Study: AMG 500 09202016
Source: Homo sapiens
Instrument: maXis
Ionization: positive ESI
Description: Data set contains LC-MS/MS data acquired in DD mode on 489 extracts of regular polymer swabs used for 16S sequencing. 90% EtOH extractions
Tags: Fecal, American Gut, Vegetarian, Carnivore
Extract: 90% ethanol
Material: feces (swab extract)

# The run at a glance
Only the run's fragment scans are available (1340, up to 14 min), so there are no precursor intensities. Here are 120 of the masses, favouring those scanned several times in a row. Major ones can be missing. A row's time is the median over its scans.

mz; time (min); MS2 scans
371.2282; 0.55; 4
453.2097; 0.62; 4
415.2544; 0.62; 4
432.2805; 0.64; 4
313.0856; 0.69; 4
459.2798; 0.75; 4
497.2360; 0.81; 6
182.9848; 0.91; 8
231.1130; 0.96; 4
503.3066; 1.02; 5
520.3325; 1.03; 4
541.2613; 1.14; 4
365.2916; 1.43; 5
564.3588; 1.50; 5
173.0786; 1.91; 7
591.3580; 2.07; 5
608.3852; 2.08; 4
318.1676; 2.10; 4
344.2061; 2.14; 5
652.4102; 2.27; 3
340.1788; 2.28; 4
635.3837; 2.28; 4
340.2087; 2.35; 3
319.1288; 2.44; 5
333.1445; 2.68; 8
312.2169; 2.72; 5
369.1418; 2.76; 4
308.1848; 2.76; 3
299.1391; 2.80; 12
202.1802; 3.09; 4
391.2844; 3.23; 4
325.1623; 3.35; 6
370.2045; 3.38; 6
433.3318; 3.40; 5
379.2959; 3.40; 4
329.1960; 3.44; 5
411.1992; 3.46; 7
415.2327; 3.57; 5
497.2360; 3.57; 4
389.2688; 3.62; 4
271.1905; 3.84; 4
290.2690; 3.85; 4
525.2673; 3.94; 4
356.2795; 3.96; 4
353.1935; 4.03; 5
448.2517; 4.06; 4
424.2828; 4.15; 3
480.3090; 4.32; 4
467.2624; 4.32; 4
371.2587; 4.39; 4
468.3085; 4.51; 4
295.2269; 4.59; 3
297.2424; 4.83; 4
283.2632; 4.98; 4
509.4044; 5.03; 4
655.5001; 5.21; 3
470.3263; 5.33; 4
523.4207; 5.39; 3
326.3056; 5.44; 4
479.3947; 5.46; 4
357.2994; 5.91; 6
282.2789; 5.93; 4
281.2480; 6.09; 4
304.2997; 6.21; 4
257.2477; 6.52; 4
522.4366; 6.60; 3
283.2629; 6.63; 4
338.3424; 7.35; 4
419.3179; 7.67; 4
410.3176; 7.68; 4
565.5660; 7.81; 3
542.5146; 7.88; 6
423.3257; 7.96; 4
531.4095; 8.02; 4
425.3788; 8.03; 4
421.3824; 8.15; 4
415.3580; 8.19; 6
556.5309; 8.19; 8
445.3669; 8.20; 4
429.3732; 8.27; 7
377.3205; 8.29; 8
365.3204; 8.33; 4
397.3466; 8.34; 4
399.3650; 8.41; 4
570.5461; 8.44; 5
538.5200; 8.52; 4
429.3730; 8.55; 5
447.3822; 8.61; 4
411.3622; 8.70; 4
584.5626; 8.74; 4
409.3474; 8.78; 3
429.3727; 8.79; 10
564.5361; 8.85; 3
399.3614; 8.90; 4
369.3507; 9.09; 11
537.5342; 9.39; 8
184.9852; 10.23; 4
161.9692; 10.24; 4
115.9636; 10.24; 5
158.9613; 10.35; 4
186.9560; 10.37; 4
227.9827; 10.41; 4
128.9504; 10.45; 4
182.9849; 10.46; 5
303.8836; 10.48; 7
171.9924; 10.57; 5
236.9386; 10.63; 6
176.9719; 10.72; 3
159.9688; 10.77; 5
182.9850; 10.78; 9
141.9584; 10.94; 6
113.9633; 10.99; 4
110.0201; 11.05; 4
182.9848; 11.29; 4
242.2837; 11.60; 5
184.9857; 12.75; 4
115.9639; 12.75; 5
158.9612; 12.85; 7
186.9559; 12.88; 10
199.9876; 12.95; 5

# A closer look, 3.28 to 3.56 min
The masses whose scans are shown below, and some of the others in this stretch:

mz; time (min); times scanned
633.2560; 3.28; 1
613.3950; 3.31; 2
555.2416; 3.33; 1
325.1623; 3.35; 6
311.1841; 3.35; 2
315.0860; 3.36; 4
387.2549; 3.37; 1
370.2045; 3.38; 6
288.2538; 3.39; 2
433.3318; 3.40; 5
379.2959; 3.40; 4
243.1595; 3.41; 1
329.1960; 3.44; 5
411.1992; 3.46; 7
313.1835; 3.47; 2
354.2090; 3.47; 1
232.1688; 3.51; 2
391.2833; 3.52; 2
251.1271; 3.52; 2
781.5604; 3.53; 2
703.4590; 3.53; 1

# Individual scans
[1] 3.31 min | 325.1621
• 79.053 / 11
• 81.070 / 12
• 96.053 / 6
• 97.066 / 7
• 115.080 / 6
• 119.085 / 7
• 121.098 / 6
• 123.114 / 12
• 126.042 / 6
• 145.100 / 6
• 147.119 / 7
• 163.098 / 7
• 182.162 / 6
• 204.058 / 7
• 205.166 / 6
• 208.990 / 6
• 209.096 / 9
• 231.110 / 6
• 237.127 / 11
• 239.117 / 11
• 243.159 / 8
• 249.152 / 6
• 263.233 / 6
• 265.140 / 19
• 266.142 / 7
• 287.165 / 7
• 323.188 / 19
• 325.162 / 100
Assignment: Best ion formula, uncertain: C15H26NaO6+.

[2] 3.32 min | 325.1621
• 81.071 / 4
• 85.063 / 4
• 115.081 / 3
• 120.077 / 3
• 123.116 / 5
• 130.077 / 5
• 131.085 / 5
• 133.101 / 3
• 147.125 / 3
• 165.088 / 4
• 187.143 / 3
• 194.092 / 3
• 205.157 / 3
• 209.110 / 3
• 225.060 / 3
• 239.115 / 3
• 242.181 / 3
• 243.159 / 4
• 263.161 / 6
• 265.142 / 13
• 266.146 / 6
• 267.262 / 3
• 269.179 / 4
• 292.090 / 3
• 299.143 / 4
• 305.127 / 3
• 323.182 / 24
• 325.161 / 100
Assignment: Best ion formula, uncertain: C15H26NaO6+. A better scan would help confirm this.

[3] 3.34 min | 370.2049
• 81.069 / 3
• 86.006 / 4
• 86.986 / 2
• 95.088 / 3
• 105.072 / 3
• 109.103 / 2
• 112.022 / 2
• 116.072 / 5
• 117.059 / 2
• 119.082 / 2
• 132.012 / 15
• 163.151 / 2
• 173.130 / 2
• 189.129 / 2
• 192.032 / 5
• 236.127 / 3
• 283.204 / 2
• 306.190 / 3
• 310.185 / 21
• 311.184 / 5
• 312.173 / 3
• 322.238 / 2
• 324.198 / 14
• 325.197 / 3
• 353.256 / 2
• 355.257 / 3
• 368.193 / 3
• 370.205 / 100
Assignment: Best ion formula, uncertain: C19H32NO4S+. A better scan would help confirm this.

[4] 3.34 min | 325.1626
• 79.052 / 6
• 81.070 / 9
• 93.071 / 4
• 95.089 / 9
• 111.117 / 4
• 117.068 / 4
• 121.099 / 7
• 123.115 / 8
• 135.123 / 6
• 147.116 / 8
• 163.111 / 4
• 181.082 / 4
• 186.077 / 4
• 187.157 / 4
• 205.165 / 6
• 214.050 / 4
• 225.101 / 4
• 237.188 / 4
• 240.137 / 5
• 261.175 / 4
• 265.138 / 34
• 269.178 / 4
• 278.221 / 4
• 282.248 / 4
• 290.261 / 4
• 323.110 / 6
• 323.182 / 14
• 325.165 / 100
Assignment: Neutral losses: C6H10O5 to 163.111. Small ions: 147.116 C11H15+, 111.117 C8H15+, 81.070 C6H9+.

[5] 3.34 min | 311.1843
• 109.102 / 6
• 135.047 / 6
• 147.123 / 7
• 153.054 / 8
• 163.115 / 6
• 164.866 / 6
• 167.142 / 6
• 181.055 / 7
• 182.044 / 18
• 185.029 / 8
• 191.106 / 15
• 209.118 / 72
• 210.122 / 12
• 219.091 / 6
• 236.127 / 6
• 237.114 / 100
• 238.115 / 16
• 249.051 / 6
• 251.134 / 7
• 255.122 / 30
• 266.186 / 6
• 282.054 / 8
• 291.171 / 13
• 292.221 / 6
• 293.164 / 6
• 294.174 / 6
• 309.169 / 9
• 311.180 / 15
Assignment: Best ion formula, uncertain: C17H27O5+. A better scan would help confirm this.

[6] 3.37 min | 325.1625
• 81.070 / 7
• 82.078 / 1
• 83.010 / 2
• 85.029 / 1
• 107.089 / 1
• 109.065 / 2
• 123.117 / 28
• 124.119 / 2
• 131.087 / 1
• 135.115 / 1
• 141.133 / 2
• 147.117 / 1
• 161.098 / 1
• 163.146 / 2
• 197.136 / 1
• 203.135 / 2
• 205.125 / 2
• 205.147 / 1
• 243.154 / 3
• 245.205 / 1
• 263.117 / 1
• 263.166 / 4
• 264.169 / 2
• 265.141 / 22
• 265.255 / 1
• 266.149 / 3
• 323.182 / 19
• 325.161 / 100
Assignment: Ion C15H26NaO6+, likely [M+Na]+ of C15H26O6; structure open.
Peaks: m/z 325.161 C15H26NaO6+ precursor | m/z 265.141 C13H22NaO4+ loss of C2H4O2 | m/z 147.117 C11H15+ | m/z 123.117 C9H15+ | m/z 109.065 C7H9O+ | m/z 83.010 C2H4NaO2+ | m/z 81.070 C6H9+
Ranked candidates for C15H26O6 [M+Na]+: 0.08 2,2-bis(acetyloxymethyl)heptyl acetate, CCCCCC(COC(C)=O)(COC(C)=O)COC(C)=O | 0.08 (3,6-diacetyloxy-2,4-dimethylheptyl) acetate, CC(=O)OCC(C)C(OC(C)=O)C(C)CC(C)OC(C)=O | 0.84 none of these

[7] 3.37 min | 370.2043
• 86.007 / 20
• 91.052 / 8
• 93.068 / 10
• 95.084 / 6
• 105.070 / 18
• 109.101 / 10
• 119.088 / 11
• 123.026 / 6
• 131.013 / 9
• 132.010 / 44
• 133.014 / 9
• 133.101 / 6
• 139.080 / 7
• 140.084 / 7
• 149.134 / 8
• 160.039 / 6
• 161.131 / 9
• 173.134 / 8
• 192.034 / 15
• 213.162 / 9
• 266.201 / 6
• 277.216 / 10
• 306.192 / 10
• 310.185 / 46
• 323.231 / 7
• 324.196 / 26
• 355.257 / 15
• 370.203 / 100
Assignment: Best ion formula, uncertain: C19H32NO4S+. A better scan would help confirm this.

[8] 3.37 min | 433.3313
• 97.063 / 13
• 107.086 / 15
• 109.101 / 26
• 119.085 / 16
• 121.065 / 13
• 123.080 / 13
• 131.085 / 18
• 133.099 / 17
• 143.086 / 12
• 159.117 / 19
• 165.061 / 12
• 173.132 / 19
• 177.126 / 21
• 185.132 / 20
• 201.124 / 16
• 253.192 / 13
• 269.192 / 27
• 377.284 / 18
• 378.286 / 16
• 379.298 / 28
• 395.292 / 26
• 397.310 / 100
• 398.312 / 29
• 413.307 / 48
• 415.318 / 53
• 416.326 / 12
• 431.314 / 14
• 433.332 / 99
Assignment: Ion formula C27H45O4+; adduct and structure open. Class: Steroids and steroid derivatives.
Peaks: m/z 433.332 C27H45O4+ precursor | m/z 416.326 C27H44O3+• | m/z 415.318 C27H43O3+ loss of H2O | m/z 397.310 C27H41O2+ loss of 2 H2O | m/z 379.298 C27H39O+ loss of 3 H2O | m/z 185.132 C14H17+ | m/z 173.132 C13H17+ | m/z 159.117 C12H15+ | m/z 143.086 C11H11+ | m/z 131.085 C10H11+ | m/z 123.080 C8H11O+ | m/z 121.065 C8H9O+ | m/z 119.085 C9H11+ | m/z 109.101 C8H13+ | m/z 107.086 C8H11+

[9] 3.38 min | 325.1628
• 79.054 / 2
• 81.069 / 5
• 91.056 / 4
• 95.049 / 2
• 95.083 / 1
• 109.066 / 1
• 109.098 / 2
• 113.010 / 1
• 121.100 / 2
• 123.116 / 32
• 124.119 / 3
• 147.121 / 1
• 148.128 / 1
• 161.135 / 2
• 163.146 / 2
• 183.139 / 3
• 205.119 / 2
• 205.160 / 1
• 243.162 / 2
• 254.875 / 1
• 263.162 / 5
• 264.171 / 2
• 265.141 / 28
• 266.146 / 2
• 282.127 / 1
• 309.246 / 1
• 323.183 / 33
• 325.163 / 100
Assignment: Ion C15H26NaO6+, likely [M+Na]+ of C15H26O6; structure open.
Peaks: m/z 325.163 C15H26NaO6+ precursor | m/z 265.141 C13H22NaO4+ loss of C2H4O2 | m/z 263.162 C14H24NaO3+ loss of CH2O3 | m/z 205.119 C11H18NaO2+ | m/z 123.116 C9H15+ | m/z 95.049 C6H7O+ | m/z 81.069 C6H9+ | m/z 79.054 C6H7+
Ranked candidates for C15H26O6 [M+Na]+: 0.08 2,2-bis(acetyloxymethyl)heptyl acetate, CCCCCC(COC(C)=O)(COC(C)=O)COC(C)=O | 0.08 (3,6-diacetyloxy-2,4-dimethylheptyl) acetate, CC(=O)OCC(C)C(OC(C)=O)C(C)CC(C)OC(C)=O | 0.84 none of these

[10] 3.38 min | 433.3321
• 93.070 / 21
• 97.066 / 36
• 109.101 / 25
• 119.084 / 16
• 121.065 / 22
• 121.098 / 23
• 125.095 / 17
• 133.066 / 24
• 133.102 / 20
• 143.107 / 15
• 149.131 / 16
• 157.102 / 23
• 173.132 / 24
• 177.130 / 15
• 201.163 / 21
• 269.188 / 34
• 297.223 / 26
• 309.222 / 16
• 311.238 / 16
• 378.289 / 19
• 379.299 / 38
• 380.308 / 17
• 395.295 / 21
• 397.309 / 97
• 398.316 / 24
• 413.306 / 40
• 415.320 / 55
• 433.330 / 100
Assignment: Ion formula C27H45O4+; adduct and structure open.

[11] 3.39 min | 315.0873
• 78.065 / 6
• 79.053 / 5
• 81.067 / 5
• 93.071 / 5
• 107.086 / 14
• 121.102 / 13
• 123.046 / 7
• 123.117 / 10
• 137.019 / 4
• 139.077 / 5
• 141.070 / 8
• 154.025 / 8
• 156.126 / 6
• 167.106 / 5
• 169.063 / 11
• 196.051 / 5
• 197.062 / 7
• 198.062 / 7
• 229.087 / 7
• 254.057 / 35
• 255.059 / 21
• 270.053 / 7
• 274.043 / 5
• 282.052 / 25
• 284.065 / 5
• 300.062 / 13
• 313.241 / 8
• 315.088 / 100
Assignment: Neutral losses: C3H2O3 to 229.087. Small ions: 141.070 C11H9+.

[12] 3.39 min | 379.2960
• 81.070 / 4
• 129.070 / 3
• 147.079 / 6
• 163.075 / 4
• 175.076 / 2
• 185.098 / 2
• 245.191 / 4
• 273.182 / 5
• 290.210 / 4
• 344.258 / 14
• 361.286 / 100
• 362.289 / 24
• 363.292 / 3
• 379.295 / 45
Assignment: Best ion formula, uncertain: C22H39N2O3+. A better scan would help confirm this.

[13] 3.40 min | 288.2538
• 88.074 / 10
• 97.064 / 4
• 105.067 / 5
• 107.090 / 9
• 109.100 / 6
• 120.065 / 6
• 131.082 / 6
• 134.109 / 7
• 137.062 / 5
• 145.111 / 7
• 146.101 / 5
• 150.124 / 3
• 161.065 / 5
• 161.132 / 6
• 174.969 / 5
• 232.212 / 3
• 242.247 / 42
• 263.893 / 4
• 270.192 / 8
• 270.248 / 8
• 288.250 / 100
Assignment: Formula candidates: C16H34NO3+ 0.56. The first would be C16H33NO3 as [M+H]+. Under C16H34NO3+: assigned ions: 242.247 C15H32NO+, 120.065 C4H10NO3+, 109.100 C8H13+, 97.064 C6H9O+.

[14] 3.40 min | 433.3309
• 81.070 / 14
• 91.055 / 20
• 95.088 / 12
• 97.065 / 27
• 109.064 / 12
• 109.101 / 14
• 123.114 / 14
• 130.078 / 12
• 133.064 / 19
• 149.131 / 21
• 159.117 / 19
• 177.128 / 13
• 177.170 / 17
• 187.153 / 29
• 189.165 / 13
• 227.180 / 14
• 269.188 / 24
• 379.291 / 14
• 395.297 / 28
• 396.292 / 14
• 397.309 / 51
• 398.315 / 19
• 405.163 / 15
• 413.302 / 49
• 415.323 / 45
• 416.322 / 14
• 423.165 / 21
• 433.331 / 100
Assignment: Ion formula C27H45O4+; adduct and structure open.

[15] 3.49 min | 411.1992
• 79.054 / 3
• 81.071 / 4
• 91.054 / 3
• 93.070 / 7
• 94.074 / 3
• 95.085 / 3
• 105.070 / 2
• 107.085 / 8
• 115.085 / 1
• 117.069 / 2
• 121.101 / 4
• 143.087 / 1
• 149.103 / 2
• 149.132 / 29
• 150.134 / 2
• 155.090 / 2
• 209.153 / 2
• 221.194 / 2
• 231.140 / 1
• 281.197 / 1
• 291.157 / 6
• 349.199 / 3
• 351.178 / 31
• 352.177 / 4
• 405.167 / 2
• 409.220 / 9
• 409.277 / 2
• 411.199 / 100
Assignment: Ion C19H32NaO8+, likely [M+Na]+ of C19H32O8; structure open.
Peaks: m/z 411.199 C19H32NaO8+ precursor | m/z 351.178 C17H28NaO6+ loss of C2H4O2 | m/z 349.199 C18H30NaO5+ loss of CH2O3 | m/z 281.197 C13H29O6+ | m/z 209.153 C13H21O2+ | m/z 149.132 C11H17+ | m/z 121.101 C9H13+ | m/z 107.085 C8H11+ | m/z 105.070 C8H9+ | m/z 95.085 C7H11+ | m/z 93.070 C7H9+ | m/z 91.054 C7H7+ | m/z 79.054 C6H7+

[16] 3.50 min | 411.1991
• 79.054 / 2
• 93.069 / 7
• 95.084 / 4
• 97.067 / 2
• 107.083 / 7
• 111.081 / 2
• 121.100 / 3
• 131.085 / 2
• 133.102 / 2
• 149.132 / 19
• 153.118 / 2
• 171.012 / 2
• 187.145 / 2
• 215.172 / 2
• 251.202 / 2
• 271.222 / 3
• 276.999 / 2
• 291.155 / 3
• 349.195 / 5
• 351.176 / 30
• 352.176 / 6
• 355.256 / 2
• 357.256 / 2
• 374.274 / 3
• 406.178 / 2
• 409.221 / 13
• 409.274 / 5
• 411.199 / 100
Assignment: Ion C19H32NaO8+, likely [M+Na]+ of C19H32O8; structure open.
Peaks: m/z 411.199 C19H32NaO8+ precursor | m/z 351.176 C17H28NaO6+ loss of C2H4O2 | m/z 291.155 C15H24NaO4+ | m/z 149.132 C11H17+ | m/z 133.102 C10H13+ | m/z 131.085 C10H11+ | m/z 121.100 C9H13+ | m/z 111.081 C7H11O+ | m/z 93.069 C7H9+ | m/z 79.054 C6H7+

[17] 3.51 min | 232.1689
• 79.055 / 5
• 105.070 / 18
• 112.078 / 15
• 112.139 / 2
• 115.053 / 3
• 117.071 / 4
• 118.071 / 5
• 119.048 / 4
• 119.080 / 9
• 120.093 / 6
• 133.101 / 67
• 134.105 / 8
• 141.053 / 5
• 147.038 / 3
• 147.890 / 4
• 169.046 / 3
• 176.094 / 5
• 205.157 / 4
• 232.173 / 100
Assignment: Formula candidates: C15H22NO+ 0.55. The first would be C15H21NO as [M+H]+. Under C15H22NO+: peaks explained: 133.101 C10H13+, 119.048 C8H7O+, 115.053 C9H7+, 105.070 C8H9+.

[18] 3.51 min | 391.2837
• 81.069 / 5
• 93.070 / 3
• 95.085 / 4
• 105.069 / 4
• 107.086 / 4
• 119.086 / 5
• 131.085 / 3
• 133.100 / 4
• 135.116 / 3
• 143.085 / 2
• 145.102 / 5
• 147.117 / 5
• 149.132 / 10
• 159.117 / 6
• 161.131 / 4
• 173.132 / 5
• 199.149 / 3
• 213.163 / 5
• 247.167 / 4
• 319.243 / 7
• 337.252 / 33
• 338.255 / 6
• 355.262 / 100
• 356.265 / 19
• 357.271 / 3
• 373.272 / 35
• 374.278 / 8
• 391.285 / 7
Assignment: Ion formula C24H39O4+; adduct and structure open. Possibly formed in the source.
Peaks: m/z 391.285 C24H39O4+ precursor | m/z 373.272 C24H37O3+ loss of H2O | m/z 355.262 C24H35O2+ loss of 2 H2O | m/z 337.252 C24H33O+ loss of 3 H2O | m/z 319.243 C24H31+ | m/z 213.163 C16H21+ | m/z 173.132 C13H17+ | m/z 159.117 C12H15+ | m/z 149.132 C11H17+ | m/z 147.117 C11H15+ | m/z 133.100 C10H13+ | m/z 105.069 C8H9+ | m/z 81.069 C6H9+

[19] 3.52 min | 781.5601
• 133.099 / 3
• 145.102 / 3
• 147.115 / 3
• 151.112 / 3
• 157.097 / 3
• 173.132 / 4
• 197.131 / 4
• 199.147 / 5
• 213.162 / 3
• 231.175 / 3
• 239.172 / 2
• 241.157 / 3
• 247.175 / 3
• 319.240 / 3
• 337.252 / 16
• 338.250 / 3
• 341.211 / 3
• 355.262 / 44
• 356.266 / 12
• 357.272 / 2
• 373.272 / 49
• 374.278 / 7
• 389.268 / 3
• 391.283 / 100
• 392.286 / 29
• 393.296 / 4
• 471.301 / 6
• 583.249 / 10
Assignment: Ion formula C48H77O8+; adduct and structure open. Class: Steroids and steroid derivatives.
Peaks: m/z 391.283 C24H39O4+ | m/z 373.272 C24H37O3+ | m/z 355.262 C24H35O2+ | m/z 337.252 C24H33O+ | m/z 199.147 C15H19+

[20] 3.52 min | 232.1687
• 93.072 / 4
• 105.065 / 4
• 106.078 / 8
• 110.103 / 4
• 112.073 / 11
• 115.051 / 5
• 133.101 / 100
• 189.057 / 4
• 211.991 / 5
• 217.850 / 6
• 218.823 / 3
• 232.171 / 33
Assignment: Ion formula C15H22NO+; adduct and structure open.
Peaks: m/z 232.171 C15H22NO+ precursor | m/z 133.101 C10H13+ loss of C5H9NO

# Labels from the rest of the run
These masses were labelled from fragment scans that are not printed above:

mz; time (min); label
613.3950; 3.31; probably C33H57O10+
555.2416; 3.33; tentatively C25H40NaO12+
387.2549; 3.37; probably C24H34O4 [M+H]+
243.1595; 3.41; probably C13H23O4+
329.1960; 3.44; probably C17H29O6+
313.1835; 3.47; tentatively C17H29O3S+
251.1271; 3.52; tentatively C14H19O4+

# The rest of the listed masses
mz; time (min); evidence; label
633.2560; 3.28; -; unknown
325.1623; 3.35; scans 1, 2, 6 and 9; probably C15H26O6 [M+Na]+
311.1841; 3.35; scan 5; tentatively C17H27O5+
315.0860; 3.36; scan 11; unknown
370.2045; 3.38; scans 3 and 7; tentatively C19H32NO4S+
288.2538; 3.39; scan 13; unknown
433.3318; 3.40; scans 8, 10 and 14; C27H45O4+
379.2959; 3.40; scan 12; tentatively C22H39N2O3+
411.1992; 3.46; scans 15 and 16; probably C19H32O8 [M+Na]+
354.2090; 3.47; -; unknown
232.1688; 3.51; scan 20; C15H22NO+
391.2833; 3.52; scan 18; C24H39O4+
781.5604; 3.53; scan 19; C48H77O8+
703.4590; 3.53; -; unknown